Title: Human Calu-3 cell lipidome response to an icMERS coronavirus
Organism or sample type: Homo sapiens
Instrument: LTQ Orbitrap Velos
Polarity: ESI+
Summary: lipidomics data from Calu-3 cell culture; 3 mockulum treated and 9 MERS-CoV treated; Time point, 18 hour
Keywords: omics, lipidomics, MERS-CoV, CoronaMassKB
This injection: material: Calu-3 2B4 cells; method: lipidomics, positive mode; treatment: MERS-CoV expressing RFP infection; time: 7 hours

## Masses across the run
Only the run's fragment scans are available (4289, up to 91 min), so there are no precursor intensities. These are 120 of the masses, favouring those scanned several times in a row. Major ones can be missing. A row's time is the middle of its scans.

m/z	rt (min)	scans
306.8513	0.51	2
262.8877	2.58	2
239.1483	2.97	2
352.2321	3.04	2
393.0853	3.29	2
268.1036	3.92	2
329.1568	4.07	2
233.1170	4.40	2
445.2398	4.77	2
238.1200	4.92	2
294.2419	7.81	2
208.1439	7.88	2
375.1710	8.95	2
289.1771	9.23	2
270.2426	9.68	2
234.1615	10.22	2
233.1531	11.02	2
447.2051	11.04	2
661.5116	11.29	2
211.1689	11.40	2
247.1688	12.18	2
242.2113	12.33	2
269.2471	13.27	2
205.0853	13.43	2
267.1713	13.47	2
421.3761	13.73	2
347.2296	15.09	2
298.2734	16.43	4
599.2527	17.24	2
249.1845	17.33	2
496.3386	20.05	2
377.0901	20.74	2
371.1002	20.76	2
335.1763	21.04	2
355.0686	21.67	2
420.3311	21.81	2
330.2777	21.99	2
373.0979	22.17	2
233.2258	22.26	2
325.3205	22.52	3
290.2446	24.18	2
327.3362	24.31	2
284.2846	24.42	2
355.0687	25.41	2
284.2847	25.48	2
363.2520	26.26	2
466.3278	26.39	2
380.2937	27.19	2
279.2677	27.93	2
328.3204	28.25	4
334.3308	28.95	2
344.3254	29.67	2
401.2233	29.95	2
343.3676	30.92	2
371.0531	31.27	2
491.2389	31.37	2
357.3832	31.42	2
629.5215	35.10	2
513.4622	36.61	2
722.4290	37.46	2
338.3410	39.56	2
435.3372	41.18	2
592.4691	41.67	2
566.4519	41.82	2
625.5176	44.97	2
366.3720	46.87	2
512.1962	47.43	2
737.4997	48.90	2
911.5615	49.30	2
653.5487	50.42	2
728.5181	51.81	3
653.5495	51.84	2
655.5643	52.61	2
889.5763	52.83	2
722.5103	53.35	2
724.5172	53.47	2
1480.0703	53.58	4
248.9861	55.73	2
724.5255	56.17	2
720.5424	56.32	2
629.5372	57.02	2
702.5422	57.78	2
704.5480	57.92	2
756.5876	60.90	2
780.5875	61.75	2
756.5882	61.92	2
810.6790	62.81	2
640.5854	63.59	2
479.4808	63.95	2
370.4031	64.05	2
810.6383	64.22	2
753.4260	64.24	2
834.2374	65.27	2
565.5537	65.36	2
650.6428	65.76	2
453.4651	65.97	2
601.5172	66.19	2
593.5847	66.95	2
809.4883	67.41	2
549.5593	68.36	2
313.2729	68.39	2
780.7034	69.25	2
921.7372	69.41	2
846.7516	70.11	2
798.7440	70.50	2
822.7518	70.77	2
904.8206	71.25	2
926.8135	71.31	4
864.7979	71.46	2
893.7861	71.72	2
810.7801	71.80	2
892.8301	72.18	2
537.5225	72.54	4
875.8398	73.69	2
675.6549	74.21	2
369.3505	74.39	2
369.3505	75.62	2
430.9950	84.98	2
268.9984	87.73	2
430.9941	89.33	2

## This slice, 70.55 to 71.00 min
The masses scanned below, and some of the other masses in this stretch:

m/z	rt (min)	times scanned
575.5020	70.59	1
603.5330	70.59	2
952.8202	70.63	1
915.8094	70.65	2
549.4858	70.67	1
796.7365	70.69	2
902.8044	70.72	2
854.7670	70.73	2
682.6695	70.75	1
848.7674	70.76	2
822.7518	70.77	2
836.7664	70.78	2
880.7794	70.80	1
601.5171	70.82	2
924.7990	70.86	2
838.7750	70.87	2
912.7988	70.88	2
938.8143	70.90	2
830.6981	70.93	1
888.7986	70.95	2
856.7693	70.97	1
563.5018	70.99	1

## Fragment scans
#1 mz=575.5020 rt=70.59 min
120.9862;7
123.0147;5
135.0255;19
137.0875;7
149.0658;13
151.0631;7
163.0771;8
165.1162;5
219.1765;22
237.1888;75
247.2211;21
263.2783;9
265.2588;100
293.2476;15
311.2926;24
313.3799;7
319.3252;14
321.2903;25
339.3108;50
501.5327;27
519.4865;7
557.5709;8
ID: Best ion formula, uncertain: C37H67O4+. This scan alone may not settle the call.

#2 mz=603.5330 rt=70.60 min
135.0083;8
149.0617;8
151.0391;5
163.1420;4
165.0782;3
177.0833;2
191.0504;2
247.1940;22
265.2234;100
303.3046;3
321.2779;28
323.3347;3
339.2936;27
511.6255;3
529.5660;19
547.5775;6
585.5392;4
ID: Ion formula C39H71O4+; adduct and structure open. This scan alone may not settle the call.

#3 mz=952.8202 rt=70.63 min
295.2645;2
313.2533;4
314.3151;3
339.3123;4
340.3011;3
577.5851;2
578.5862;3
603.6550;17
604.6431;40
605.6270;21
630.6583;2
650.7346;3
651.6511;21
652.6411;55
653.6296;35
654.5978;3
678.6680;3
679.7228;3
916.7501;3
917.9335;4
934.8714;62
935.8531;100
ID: Best ion formula, uncertain: C61H108NO6+. The selected precursor is its M+2 isotope peak.

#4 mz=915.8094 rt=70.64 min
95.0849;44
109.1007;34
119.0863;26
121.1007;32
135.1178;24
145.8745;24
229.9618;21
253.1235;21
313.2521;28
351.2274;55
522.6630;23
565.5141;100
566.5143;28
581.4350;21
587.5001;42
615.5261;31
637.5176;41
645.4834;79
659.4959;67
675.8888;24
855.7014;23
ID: Best ion formula, uncertain: C57H107N2O6+. Another ion of the same compound would help confirm this.

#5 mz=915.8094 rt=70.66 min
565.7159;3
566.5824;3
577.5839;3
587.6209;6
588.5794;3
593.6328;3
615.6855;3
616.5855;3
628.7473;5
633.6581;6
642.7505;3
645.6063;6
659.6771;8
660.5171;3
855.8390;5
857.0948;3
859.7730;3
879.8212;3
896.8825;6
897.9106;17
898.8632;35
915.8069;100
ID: Best ion formula, uncertain: C57H107N2O6+. Another ion of the same compound would help confirm this.

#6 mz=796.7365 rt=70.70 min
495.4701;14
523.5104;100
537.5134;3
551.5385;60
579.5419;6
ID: Best ion formula, uncertain: C49H98NO6+. This scan alone may not settle the call.

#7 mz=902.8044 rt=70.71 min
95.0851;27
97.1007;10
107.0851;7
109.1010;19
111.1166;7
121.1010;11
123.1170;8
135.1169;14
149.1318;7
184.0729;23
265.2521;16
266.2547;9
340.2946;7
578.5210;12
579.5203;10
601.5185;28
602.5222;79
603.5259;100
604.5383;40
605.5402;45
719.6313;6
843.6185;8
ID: Fragments with one fitting formula: 149.1318 C11H17+, 135.1169 C10H15+, 123.1170 C9H15+, 121.1010 C9H13+, 111.1166 C8H15+, 109.1010 C8H13+, 107.0851 C8H11+, 97.1007 C7H13+, 95.0851 C7H11+.

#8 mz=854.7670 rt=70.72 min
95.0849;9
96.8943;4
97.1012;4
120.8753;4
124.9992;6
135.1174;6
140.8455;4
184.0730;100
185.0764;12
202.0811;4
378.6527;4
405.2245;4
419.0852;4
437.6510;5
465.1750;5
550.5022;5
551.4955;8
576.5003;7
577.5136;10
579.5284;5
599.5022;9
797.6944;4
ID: Fragments with one fitting formula: 135.1174 C10H15+, 95.0849 C7H11+.

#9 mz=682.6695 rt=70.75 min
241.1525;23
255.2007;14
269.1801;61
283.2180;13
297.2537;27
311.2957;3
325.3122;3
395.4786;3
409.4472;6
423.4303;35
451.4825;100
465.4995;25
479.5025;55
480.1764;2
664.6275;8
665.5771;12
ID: Best ion formula, uncertain: C43H88NO4+. This scan alone may not settle the call. Some main peaks are unassigned, so the spectrum may be mixed.

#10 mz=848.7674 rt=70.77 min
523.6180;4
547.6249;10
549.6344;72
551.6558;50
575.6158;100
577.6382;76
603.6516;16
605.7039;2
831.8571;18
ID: Ion formula C53H102NO6+; adduct and structure open. This scan alone may not settle the call.

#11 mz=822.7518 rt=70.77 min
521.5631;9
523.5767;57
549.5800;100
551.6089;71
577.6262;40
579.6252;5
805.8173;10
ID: Best ion formula, uncertain: C51H100NO6+. This scan alone may not settle the call.

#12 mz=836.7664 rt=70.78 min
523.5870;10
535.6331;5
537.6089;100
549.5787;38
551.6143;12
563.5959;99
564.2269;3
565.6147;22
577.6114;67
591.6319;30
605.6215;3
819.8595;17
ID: Ion formula C52H102NO6+; adduct and structure open. This scan alone may not settle the call.

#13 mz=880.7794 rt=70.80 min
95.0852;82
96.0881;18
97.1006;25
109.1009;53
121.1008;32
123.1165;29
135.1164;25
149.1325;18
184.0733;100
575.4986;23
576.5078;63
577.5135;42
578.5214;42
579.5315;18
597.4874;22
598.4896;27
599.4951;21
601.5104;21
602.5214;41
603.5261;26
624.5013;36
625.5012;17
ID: Fragments with one fitting formula: 149.1325 C11H17+, 135.1164 C10H15+, 123.1165 C9H15+, 121.1008 C9H13+, 109.1009 C8H13+, 97.1006 C7H13+, 95.0852 C7H11+.

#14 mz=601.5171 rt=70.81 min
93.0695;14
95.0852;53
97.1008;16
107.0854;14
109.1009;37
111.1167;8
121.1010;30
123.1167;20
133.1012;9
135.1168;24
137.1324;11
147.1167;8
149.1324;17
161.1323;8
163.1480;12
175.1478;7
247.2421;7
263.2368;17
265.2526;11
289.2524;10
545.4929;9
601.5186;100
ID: Best ion formula, uncertain: C39H69O4+. Estimated probability 0.85.
Peak formulas, by exact mass: 601.5186 precursor; 545.4929 C36H65O3+ (C3H4O lost); 289.2524 C20H33O+; 265.2526 C18H33O+; 263.2368 C18H31O+; 247.2421 C18H31+; 175.1478 C13H19+; 163.1480 C12H19+; 161.1323 C12H17+; 149.1324 C11H17+; 147.1167 C11H15+; 137.1324 C10H17+; 135.1168 C10H15+; 133.1012 C10H13+; 123.1167 C9H15+; 121.1010 C9H13+; 111.1167 C8H15+; 109.1009 C8H13+; 107.0854 C8H11+; 97.1008 C7H13+; 95.0852 C7H11+; 93.0695 C7H9+

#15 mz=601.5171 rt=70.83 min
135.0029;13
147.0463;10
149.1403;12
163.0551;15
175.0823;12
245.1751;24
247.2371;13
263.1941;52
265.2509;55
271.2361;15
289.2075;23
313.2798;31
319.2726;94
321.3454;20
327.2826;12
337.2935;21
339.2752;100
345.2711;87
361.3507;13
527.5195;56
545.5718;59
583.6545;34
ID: Best ion formula, uncertain: C39H69O4+.

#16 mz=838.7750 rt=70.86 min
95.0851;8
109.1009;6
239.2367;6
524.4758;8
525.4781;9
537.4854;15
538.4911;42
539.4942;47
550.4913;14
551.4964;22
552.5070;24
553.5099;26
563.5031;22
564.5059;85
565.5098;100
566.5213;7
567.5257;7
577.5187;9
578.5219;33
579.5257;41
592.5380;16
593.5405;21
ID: Best ion formula, uncertain: C52H102NO6+. The selected precursor is its M+2 isotope peak.

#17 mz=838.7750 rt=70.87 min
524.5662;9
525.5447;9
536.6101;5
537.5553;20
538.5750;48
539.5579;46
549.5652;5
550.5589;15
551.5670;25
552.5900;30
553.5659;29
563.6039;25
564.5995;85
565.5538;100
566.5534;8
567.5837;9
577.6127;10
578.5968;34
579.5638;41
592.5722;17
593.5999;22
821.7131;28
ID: Best ion formula, uncertain: C52H102NO6+. The selected precursor is its M+2 isotope peak.

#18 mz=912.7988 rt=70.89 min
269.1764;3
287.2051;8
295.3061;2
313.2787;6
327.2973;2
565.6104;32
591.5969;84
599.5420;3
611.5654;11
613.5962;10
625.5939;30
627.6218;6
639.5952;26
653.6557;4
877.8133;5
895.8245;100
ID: Best ion formula, uncertain: C58H106NO6+.

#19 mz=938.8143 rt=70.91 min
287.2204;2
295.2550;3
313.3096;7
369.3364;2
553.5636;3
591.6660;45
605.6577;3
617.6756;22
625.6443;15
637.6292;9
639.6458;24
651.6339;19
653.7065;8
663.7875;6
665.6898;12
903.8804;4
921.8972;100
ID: Best ion formula, uncertain: C60H108NO6+.

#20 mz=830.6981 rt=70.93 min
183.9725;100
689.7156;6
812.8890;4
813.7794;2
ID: Best ion formula, uncertain: C48H97NO7P+. Some main peaks are unassigned, so the spectrum may be mixed.

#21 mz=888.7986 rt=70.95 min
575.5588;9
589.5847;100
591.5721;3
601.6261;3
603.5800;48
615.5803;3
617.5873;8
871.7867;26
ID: Best ion formula, uncertain: C56H106NO6+. This scan alone may not settle the call.

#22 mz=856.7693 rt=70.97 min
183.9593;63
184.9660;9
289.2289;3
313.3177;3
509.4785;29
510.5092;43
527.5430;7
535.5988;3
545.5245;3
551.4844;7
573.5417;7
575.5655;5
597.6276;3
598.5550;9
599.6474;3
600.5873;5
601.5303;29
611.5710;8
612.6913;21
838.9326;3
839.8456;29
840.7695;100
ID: Best ion formula, uncertain: C55H102NO5+. This scan alone may not settle the call. Some main peaks are unassigned, so the spectrum may be mixed.

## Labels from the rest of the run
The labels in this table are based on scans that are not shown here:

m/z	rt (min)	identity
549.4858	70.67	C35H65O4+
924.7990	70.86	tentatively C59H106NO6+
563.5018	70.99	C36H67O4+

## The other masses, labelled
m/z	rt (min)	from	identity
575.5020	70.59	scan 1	tentatively C37H67O4+
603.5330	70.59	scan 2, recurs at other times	probably C39H71O4+ (perhaps background, or a peak's tail)
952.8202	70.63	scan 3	perhaps an isotope peak of C61H108NO6+
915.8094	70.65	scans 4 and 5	tentatively C57H107N2O6+
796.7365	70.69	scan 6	tentatively C49H98NO6+
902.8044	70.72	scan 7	not assigned
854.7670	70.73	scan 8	not assigned
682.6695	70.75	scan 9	tentatively C43H88NO4+ (the spectrum may be mixed)
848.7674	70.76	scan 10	probably C53H102NO6+
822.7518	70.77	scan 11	tentatively C51H100NO6+
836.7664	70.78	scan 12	probably C52H102NO6+
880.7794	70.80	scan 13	not assigned
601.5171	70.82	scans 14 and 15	tentatively C39H69O4+
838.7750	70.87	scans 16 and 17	perhaps an isotope peak of C52H102NO6+
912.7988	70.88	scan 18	tentatively C58H106NO6+
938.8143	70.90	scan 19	tentatively C60H108NO6+
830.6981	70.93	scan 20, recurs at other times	tentatively C48H97NO7P+ (the spectrum may be mixed) (perhaps background, or a peak's tail)
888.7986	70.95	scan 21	tentatively C56H106NO6+
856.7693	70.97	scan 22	tentatively C55H102NO5+ (the spectrum may be mixed)